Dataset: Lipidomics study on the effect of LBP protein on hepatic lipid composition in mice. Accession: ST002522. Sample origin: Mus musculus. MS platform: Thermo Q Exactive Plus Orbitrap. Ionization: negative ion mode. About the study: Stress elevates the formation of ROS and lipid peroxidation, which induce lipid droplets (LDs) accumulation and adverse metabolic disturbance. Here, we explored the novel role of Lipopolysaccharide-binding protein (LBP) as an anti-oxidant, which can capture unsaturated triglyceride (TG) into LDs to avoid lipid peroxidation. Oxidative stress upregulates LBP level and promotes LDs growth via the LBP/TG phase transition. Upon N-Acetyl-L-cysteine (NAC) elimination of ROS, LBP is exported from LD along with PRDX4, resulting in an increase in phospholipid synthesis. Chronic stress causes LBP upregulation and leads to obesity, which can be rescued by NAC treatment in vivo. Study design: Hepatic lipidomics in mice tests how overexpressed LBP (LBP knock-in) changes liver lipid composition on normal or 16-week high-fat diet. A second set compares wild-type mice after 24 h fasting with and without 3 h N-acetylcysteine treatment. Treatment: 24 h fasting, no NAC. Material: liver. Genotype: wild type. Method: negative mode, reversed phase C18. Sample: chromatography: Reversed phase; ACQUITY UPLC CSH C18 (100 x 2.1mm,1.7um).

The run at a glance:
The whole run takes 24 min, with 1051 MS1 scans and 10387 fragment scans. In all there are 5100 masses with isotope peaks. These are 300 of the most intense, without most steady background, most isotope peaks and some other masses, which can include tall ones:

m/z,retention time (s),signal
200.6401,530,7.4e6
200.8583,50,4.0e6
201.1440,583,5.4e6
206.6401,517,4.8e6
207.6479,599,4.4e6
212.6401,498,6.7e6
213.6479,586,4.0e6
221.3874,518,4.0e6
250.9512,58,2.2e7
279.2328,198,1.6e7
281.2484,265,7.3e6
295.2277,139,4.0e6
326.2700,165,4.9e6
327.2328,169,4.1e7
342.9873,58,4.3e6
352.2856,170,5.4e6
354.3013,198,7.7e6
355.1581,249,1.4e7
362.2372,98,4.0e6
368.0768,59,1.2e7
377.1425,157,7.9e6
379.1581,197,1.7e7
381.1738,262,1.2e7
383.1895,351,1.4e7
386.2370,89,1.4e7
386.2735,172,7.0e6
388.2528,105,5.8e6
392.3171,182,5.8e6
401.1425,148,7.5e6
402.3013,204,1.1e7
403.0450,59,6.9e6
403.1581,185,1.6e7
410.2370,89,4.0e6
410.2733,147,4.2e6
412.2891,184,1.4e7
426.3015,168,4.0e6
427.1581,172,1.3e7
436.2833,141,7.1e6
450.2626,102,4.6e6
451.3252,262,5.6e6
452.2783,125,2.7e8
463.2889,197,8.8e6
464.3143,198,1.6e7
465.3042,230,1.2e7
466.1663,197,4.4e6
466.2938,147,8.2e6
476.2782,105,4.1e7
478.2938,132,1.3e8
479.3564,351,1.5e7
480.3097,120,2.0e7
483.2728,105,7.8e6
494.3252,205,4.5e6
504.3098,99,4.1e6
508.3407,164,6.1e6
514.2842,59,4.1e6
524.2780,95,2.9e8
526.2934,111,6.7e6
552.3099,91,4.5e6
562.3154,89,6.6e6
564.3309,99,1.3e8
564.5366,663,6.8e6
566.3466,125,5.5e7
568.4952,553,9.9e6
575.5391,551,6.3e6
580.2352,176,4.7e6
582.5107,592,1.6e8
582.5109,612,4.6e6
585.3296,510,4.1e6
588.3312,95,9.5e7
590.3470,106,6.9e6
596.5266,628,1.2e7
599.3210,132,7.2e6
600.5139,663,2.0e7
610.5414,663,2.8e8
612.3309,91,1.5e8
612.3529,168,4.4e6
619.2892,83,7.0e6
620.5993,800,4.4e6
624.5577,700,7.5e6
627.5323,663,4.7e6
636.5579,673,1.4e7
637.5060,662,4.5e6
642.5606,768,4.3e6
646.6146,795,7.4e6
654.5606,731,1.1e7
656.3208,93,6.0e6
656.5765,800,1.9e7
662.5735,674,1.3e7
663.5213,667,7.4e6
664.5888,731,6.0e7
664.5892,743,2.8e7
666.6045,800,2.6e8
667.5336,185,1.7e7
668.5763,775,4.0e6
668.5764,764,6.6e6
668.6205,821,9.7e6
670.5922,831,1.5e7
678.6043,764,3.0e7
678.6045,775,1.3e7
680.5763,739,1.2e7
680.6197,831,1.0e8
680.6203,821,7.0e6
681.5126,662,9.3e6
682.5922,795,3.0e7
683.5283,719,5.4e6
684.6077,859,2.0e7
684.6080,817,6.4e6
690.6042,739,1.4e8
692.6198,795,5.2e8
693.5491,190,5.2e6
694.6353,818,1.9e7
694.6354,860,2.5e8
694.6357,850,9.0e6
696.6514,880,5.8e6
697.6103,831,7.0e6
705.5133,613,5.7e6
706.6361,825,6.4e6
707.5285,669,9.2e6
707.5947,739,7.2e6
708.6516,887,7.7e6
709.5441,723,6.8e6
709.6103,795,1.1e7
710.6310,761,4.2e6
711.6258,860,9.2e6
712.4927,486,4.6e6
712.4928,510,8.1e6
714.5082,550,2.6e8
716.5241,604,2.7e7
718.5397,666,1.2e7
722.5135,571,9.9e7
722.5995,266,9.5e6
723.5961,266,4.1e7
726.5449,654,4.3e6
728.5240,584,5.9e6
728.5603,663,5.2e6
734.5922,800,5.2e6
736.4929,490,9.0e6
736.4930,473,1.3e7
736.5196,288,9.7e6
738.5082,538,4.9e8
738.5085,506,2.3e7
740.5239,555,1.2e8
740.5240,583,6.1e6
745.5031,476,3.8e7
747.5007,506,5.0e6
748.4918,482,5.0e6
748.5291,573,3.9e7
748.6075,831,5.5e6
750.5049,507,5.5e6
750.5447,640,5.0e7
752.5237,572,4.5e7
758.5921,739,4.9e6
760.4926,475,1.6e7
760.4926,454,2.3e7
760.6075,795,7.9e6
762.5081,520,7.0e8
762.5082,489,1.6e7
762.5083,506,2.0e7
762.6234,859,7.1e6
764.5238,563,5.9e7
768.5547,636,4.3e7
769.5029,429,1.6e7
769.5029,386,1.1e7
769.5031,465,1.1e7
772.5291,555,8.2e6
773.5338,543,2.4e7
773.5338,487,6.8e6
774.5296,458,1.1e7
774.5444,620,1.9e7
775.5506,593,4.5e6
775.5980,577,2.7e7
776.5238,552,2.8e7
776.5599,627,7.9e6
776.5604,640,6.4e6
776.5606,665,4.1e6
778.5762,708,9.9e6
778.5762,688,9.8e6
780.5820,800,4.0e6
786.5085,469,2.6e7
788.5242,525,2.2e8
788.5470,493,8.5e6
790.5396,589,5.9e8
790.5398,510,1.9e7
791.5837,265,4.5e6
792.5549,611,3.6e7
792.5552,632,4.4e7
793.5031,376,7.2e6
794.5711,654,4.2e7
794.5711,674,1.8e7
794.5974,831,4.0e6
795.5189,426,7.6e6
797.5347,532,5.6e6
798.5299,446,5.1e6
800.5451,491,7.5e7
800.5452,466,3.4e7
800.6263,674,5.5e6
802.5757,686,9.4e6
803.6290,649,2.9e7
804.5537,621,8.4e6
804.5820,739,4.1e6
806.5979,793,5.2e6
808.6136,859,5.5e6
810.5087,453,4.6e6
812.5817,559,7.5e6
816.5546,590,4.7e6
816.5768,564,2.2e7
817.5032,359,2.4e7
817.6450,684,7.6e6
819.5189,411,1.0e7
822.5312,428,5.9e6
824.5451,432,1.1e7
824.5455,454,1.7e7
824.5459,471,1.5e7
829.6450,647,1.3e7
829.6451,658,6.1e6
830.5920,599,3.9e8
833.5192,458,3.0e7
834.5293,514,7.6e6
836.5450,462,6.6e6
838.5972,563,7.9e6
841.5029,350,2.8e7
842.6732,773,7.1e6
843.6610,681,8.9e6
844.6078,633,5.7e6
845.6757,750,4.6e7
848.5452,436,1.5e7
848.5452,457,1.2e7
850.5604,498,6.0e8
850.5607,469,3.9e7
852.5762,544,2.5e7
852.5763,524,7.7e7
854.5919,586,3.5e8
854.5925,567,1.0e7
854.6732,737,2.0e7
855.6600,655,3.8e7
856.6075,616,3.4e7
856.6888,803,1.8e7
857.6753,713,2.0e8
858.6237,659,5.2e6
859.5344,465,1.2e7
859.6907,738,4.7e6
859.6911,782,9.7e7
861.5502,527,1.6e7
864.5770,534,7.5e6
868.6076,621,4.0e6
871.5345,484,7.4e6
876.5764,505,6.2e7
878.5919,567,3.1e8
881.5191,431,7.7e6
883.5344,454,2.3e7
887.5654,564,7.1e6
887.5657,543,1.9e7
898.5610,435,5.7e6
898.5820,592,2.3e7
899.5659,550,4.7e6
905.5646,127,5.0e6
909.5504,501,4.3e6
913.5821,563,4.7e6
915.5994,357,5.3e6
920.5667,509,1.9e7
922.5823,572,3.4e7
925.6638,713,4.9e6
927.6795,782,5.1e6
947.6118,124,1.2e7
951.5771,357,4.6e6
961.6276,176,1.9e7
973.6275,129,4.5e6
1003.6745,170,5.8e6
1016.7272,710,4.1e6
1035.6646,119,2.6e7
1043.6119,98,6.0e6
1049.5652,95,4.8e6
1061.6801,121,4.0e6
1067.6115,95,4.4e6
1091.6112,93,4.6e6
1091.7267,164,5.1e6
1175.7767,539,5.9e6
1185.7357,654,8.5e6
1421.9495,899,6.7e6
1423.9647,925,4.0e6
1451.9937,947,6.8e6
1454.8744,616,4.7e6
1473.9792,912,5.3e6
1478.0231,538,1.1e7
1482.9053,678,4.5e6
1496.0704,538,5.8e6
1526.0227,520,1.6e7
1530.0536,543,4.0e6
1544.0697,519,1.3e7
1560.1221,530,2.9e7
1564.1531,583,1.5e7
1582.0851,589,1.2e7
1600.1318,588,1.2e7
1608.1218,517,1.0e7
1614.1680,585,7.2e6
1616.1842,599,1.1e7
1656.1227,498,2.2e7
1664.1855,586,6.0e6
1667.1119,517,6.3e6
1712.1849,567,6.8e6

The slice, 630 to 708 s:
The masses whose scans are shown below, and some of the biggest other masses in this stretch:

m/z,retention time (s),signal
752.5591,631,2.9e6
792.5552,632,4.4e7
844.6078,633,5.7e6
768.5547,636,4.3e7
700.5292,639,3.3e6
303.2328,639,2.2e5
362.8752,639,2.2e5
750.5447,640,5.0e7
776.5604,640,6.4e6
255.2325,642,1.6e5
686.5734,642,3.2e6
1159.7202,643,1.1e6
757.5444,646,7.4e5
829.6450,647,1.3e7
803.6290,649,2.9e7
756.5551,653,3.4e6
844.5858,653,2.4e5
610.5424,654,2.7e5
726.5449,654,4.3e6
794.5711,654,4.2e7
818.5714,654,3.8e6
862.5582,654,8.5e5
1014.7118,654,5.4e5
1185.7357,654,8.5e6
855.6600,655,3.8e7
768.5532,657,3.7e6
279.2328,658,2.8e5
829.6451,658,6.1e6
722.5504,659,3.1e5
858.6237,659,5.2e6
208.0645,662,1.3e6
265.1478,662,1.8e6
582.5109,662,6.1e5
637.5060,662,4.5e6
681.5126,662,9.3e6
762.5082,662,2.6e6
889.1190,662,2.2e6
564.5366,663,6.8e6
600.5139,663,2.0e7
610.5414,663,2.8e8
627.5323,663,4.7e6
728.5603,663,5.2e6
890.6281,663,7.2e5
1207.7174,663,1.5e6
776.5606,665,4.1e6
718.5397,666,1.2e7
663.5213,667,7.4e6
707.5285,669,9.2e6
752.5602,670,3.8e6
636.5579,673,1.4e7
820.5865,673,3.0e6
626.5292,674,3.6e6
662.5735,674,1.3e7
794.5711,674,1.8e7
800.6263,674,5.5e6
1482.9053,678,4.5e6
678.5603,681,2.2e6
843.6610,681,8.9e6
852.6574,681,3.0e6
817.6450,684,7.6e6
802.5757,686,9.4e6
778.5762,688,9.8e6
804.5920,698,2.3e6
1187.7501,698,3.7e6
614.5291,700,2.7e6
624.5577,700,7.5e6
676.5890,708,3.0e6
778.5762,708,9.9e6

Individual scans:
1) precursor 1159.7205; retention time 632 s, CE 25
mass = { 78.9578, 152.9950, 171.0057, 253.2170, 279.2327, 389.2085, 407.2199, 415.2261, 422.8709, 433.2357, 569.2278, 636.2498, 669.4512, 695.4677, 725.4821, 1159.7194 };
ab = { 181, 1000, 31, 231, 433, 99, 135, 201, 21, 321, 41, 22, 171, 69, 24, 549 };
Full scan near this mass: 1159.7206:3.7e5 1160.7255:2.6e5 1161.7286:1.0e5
Assigned ions: 433.2357 C21H38O7P-, 279.2327 C18H31O2-, 253.2170 C16H29O2-, 152.9950 C3H6O5P-. Likely formula C61H110O16P2 ([M-H]-, ion C61H109O16P2-). (p = 0.78). Class: Glycerophospholipids.
Chance of each structure for C61H110O16P2 [M-H]-: CCCCCC=CCC=CCCCCCCCC(=O)OCC(COP(=O)(O)OCC(O)COP(=O)(O)OCC(O)COC(=O)CCCCCCCC=CCCCCCC)OC(=O)CCCCCCCC=CCC=CCCCCC (9%); CCCCCC=CCC=CCCCCCCCC(=O)OCC(O)COP(=O)(O)OCC(O)COP(=O)(O)OCC(COC(=O)CCCCCCCC=CCCCCCC)OC(=O)CCCCCCCC=CCC=CCCCCC (6%); CCCCCC=CCC=CCCCCCCCC(=O)OCC(O)COP(=O)(O)OCC(O)COP(=O)(O)OCC(COC(=O)CCCCCCCC=CCC=CCCCCC)OC(=O)CCCCCCCC=CCCCCCC (4%); something else (81%)

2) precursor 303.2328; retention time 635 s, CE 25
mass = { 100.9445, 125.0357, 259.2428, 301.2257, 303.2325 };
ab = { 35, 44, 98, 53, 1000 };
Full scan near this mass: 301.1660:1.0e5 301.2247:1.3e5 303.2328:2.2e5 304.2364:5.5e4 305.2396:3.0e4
Neutral losses: CO2 to 259.2428. Ion formula C20H31O2-; adduct and structure open. Possibly formed in the source.

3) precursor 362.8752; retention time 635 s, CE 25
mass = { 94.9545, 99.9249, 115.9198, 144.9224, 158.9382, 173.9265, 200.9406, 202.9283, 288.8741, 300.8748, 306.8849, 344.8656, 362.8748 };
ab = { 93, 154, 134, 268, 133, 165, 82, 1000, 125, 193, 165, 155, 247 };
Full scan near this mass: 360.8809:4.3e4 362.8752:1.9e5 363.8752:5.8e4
Likely inorganic or metal-containing ion. (p = 0.80)

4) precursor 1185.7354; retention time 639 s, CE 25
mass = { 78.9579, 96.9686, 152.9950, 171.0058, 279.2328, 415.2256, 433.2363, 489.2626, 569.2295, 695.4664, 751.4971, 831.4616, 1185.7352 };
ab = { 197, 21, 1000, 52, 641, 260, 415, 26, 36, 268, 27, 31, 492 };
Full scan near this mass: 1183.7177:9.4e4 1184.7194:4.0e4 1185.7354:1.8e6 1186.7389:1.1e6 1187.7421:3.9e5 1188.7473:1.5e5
Likely formula C63H112O16P2 ([M-H]-, ion C63H111O16P2-). (p = 0.74). Class: Glycerophospholipids.
Chance of each structure for C63H112O16P2 [M-H]-: CCCCCC=CCC=CCCCCCCCC(=O)OCC(O)COP(=O)(O)OCC(O)COP(=O)(O)OCC(COC(=O)CCCCCCCC=CCC=CCCCCC)OC(=O)CCCCCCCC=CCC=CCCCCC (43%); 1,2,2'-trilinoleoyl-,1'-monolysocardiolipin, CCCCCC=CCC=CCCCCCCCC(=O)OCC(COP(=O)(O)OCC(O)COP(=O)(O)OCC(CO)OC(=O)CCCCCCCC=CCC=CCCCCC)OC(=O)CCCCCCCC=CCC=CCCCCC (15%); something else (42%)

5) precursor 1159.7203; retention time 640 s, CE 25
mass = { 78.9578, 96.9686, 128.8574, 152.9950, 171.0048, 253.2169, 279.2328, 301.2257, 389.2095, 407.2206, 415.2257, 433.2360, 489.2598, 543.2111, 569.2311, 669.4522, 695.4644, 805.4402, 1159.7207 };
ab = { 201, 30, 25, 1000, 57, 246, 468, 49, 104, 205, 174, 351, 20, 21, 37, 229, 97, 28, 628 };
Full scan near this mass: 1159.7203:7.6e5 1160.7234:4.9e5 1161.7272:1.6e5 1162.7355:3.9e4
Likely formula C61H110O16P2 ([M-H]-, ion C61H109O16P2-). (p = 0.78). Class: Glycerophospholipids.
Chance of each structure for C61H110O16P2 [M-H]-: CCCCCC=CCC=CCCCCCCCC(=O)OCC(COP(=O)(O)OCC(O)COP(=O)(O)OCC(O)COC(=O)CCCCCCCC=CCCCCCC)OC(=O)CCCCCCCC=CCC=CCCCCC (9%); CCCCCC=CCC=CCCCCCCCC(=O)OCC(O)COP(=O)(O)OCC(O)COP(=O)(O)OCC(COC(=O)CCCCCCCC=CCCCCCC)OC(=O)CCCCCCCC=CCC=CCCCCC (6%); CCCCCC=CCC=CCCCCCCCC(=O)OCC(O)COP(=O)(O)OCC(O)COP(=O)(O)OCC(COC(=O)CCCCCCCC=CCC=CCCCCC)OC(=O)CCCCCCCC=CCCCCCC (4%); something else (81%)

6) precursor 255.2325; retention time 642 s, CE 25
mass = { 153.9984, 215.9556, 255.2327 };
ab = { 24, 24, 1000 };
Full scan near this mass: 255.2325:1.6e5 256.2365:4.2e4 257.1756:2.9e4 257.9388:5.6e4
Ion formula probably C16H31O2-. A better scan would help confirm this.

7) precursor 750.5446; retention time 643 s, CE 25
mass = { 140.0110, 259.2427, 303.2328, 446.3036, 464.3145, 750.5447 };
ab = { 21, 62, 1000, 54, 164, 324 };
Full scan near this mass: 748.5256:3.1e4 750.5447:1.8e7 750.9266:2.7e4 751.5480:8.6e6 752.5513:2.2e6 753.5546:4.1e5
Tentatively the lipid PE O-38:5 (C43H78NO7P, [M-H]-). (p = 0.50)

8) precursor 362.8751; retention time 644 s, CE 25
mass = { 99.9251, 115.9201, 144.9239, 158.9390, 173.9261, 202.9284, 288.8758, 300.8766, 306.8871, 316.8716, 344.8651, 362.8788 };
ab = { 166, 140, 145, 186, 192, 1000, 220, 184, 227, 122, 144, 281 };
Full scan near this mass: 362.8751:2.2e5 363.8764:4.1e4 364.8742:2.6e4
Likely inorganic or metal-containing ion. (p = 0.80)

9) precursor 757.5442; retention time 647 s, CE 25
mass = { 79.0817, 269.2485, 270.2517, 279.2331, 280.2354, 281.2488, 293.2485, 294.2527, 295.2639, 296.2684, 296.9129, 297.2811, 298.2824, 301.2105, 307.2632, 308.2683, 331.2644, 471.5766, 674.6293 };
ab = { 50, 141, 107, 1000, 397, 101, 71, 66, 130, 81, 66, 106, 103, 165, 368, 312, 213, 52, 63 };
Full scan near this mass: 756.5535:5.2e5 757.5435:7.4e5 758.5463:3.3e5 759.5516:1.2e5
Formula: undetermined. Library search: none.

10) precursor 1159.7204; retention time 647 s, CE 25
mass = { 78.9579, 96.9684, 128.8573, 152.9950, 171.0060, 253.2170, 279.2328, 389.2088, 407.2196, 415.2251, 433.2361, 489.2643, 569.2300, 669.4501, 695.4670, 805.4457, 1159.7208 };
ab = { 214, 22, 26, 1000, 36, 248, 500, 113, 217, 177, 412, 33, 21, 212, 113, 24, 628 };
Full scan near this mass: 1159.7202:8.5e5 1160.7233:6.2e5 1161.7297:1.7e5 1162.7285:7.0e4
Likely formula C61H110O16P2 ([M-H]-, ion C61H109O16P2-). (p = 0.78). Class: Glycerophospholipids.
Chance of each structure for C61H110O16P2 [M-H]-: CCCCCC=CCC=CCCCCCCCC(=O)OCC(COP(=O)(O)OCC(O)COP(=O)(O)OCC(O)COC(=O)CCCCCCCC=CCCCCCC)OC(=O)CCCCCCCC=CCC=CCCCCC (9%); CCCCCC=CCC=CCCCCCCCC(=O)OCC(O)COP(=O)(O)OCC(O)COP(=O)(O)OCC(COC(=O)CCCCCCCC=CCCCCCC)OC(=O)CCCCCCCC=CCC=CCCCCC (6%); CCCCCC=CCC=CCCCCCCCC(=O)OCC(O)COP(=O)(O)OCC(O)COP(=O)(O)OCC(COC(=O)CCCCCCCC=CCC=CCCCCC)OC(=O)CCCCCCCC=CCCCCCC (4%); something else (81%)

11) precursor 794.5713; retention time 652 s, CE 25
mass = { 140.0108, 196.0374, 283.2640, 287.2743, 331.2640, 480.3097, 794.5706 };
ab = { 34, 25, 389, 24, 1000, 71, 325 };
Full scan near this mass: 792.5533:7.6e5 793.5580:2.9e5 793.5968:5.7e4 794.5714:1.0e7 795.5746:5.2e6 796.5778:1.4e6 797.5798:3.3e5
Fragment formulas: 331.2640 C22H35O2-, 283.2640 C18H35O2-. The fragments point to phosphatidylethanolamine: PE 18:0_22:4, C45H82NO8P, [M-H]-.

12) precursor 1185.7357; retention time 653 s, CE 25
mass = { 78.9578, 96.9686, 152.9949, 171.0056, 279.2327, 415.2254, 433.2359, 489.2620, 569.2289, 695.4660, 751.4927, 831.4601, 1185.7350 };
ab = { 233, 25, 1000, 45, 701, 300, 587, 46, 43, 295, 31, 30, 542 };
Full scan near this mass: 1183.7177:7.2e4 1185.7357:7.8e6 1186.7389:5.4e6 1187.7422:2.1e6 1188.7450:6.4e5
Fragments: 433.2359 C21H38O7P-, 415.2254 C21H36O6P-, 279.2327 C18H31O2-, 152.9949 C3H6O5P-. Likely formula C63H112O16P2 ([M-H]-, ion C63H111O16P2-). (p = 0.74). Class: Glycerophospholipids.
Chance of each structure for C63H112O16P2 [M-H]-: CCCCCC=CCC=CCCCCCCCC(=O)OCC(O)COP(=O)(O)OCC(O)COP(=O)(O)OCC(COC(=O)CCCCCCCC=CCC=CCCCCC)OC(=O)CCCCCCCC=CCC=CCCCCC (43%); 1,2,2'-trilinoleoyl-,1'-monolysocardiolipin, CCCCCC=CCC=CCCCCCCCC(=O)OCC(COP(=O)(O)OCC(O)COP(=O)(O)OCC(CO)OC(=O)CCCCCCCC=CCC=CCCCCC)OC(=O)CCCCCCCC=CCC=CCCCCC (15%); something else (42%)

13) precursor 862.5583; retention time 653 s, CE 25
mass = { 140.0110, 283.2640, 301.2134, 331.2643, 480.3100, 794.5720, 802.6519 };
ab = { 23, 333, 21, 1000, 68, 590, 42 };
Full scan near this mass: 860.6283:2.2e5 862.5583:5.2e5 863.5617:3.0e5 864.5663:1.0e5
Appears at about the same time as scan 11, and the two masses fit one molecule, C45H82NO8P, as [M-H]- there and [M-H+HCOONa]- here. Tentatively the lipid PE 40:4 (C45H82NO8P, [M-H+HCOONa]-). This ion alone may not settle the call. (p = 0.56)

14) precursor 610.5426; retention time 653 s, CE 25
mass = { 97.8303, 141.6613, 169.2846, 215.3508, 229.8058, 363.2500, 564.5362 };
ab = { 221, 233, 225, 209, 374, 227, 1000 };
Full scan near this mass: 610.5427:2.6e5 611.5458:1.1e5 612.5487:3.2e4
Neutral losses: CH2O2 to 564.5362. Ion formula C37H72NO5-; adduct and structure open. Much of the strong signal is not assigned to this ion.

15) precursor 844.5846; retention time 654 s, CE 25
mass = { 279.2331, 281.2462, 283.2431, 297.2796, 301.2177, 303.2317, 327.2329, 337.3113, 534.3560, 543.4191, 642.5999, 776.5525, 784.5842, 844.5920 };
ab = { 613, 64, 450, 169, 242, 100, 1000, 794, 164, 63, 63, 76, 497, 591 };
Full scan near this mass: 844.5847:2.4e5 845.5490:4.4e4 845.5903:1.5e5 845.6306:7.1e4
Formula: undetermined. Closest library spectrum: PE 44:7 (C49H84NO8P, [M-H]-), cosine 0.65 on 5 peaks; too weak to name it.

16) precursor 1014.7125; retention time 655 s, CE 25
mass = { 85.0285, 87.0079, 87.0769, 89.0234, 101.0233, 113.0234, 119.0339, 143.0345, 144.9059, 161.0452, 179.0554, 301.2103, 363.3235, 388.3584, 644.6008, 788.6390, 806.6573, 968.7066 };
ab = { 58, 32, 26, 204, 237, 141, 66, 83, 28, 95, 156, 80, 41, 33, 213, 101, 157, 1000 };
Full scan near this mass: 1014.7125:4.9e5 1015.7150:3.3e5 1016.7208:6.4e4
Neutral losses: CH2O2 to 968.7066. Ion formula probably C55H100NO15-.

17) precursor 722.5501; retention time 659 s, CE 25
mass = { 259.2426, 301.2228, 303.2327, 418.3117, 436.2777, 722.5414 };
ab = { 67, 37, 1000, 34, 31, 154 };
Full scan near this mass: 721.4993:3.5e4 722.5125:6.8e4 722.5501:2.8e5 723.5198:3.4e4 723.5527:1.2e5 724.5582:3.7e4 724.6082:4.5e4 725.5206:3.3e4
Ion formula probably C42H77NO6P-. This ion alone may not settle the call. (p = 0.78)

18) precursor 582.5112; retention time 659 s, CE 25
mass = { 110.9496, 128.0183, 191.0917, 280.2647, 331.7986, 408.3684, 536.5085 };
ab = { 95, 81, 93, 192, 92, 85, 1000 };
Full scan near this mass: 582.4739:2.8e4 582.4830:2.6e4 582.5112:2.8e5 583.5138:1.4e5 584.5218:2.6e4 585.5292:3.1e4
Assigned product ions: 280.2647 C18H34NO-, 191.0917 C8H15O5-. Ion formula probably C35H68NO5-.

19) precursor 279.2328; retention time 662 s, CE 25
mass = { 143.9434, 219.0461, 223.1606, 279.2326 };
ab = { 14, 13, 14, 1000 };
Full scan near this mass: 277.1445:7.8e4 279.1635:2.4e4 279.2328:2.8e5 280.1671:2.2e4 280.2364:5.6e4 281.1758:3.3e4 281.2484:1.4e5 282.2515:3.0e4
Ion formula probably C18H31O2-. Possibly formed in the source.

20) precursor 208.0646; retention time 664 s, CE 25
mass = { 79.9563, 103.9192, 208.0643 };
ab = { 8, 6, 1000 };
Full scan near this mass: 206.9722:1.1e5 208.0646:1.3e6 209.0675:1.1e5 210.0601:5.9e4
[M-H]- of C7H15NO4S, probably 3[N-Morpholino]propane sulfonic acid, O=S(=O)(O)CCCN1CCOCC1. A better scan would help confirm this. (p = 0.86).
Chance of each structure for C7H15NO4S [M-H]-: 3[N-Morpholino]propane sulfonic acid, O=S(=O)(O)CCCN1CCOCC1 (86%); something else (14%)

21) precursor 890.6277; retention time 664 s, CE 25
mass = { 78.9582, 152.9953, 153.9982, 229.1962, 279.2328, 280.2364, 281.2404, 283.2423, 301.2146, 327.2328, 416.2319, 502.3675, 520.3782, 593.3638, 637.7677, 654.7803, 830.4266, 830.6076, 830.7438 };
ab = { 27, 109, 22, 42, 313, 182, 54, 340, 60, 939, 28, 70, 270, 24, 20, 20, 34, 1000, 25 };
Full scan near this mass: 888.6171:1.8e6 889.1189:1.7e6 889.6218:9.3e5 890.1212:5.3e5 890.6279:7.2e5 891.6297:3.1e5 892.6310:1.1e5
Tentatively the lipid PC O-42:7 (C50H88NO7P, [M+HCOO]-). (p = 0.64)

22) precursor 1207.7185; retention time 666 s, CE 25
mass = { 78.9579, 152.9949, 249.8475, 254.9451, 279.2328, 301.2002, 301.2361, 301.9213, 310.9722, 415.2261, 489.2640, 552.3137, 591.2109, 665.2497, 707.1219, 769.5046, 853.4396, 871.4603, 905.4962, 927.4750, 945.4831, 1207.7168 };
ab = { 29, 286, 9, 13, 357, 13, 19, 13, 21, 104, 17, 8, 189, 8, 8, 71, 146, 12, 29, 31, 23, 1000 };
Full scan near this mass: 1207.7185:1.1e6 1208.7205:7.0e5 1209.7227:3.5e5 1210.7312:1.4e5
Ion formula probably C63H110NaO16P2-. This ion alone may not settle the call. (p = 0.73)

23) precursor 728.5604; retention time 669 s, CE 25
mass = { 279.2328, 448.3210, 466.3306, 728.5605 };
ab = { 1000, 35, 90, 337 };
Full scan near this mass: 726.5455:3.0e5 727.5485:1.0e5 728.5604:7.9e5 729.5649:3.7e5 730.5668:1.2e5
Tentatively the lipid PE O-36:2 (C41H80NO7P, [M-H]-). (p = 0.50)

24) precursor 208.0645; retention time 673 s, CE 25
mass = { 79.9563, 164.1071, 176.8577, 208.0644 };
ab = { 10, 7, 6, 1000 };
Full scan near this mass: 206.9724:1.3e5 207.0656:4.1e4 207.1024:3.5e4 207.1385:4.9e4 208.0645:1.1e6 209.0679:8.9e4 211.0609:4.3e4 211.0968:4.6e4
Ion formula probably C7H14NO4S-. A better scan would help confirm this.

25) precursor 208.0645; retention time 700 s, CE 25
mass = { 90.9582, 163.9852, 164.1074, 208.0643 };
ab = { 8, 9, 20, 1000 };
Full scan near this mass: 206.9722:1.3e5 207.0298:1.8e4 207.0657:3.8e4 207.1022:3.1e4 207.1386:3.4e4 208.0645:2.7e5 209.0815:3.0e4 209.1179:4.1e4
Ion formula probably C7H14NO4S-. A better scan would help confirm this.

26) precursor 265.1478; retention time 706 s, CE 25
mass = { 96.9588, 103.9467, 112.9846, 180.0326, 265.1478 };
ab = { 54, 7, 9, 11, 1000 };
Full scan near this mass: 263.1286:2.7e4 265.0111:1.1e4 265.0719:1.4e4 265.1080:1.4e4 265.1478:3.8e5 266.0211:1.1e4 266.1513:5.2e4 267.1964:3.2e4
Ion formula probably C12H25O4S-.

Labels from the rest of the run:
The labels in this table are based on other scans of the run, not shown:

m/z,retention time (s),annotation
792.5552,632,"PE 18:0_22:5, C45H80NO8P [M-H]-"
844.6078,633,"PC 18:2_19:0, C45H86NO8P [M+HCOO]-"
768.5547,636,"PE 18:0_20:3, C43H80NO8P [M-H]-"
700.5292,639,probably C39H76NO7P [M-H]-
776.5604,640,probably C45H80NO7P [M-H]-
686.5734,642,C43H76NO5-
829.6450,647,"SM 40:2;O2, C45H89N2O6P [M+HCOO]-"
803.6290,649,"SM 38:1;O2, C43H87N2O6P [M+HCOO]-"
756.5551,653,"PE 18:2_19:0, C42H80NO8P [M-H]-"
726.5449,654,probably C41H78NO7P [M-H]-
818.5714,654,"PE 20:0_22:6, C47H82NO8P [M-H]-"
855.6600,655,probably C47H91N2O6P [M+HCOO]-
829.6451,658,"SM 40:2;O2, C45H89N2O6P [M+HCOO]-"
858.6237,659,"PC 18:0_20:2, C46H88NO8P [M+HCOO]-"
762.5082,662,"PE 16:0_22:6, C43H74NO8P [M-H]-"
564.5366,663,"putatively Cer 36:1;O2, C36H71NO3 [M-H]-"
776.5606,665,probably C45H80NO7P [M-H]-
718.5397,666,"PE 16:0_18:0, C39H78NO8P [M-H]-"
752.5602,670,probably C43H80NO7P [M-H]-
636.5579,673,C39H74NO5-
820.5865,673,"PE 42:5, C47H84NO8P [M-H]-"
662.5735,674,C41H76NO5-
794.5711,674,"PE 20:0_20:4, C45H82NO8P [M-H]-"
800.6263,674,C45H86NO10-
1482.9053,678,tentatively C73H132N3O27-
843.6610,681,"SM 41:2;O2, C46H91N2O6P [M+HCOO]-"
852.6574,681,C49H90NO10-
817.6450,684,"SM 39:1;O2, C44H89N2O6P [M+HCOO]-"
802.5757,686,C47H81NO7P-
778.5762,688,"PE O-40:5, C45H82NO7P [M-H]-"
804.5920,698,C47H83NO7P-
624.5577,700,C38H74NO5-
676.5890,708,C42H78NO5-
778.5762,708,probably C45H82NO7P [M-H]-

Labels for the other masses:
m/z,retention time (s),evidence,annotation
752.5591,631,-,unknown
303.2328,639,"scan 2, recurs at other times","probably C20H31O2- (perhaps background, or a peak's tail)"
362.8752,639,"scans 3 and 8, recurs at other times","probably an inorganic or metal-containing ion (perhaps background, or a peak's tail)"
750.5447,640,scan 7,"tentatively PE O-38:5, C43H78NO7P [M-H]-"
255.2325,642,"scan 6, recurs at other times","tentatively C16H31O2- (perhaps background, or a peak's tail)"
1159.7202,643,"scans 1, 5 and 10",probably C61H110O16P2 [M-H]-
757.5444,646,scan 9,unknown
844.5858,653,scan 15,unknown
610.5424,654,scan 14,probably C37H72NO5- (the spectrum may be mixed)
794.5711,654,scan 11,"PE 18:0_22:4, C45H82NO8P [M-H]-"
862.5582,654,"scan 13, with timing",probably [M-H+HCOONa]- of the molecule that gives 794.5711 (PE 18:0_22:4)
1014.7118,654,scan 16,tentatively C55H100NO15-
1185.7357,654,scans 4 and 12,probably C63H112O16P2 [M-H]-
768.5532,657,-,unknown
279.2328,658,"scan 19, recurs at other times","tentatively C18H31O2- (perhaps background, or a peak's tail)"
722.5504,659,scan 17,tentatively C42H77NO6P-
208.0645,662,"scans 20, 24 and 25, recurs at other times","likely 3[N-Morpholino]propane sulfonic acid, C7H15NO4S [M-H]-, usually a lab contaminant (perhaps background, or a peak's tail)"
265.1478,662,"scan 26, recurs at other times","tentatively C12H25O4S- (perhaps background, or a peak's tail)"
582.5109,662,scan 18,tentatively C35H68NO5-
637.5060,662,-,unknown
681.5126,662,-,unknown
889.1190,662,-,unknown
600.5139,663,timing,probably [M+Cl]- of the molecule that gives 564.5366 (putatively Cer 36:1;O2)
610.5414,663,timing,probably [M+HCOO]- of the molecule that gives 564.5366 (putatively Cer 36:1;O2)
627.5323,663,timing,probably [M+NO3]- of the molecule that gives 564.5366 (putatively Cer 36:1;O2)
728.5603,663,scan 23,"tentatively PE O-36:2, C41H80NO7P [M-H]-"
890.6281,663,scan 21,"tentatively PC O-42:7, C50H88NO7P [M+HCOO]-"
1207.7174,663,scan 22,tentatively C63H110NaO16P2-
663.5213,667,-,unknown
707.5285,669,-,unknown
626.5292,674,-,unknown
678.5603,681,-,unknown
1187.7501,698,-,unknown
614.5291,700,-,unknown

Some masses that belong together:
- At 654 s, 2 masses probably come from one molecule, PE 18:0_22:4 (C45H82NO8P): 794.5711 [M-H]- and 862.5582 [M-H+HCOONa]-.
- At 663 s, 4 masses probably come from one molecule, putatively Cer 36:1;O2 (C36H71NO3): 564.5366 [M-H]-, 610.5414 [M+HCOO]-, 600.5139 [M+Cl]- and 627.5323 [M+NO3]-.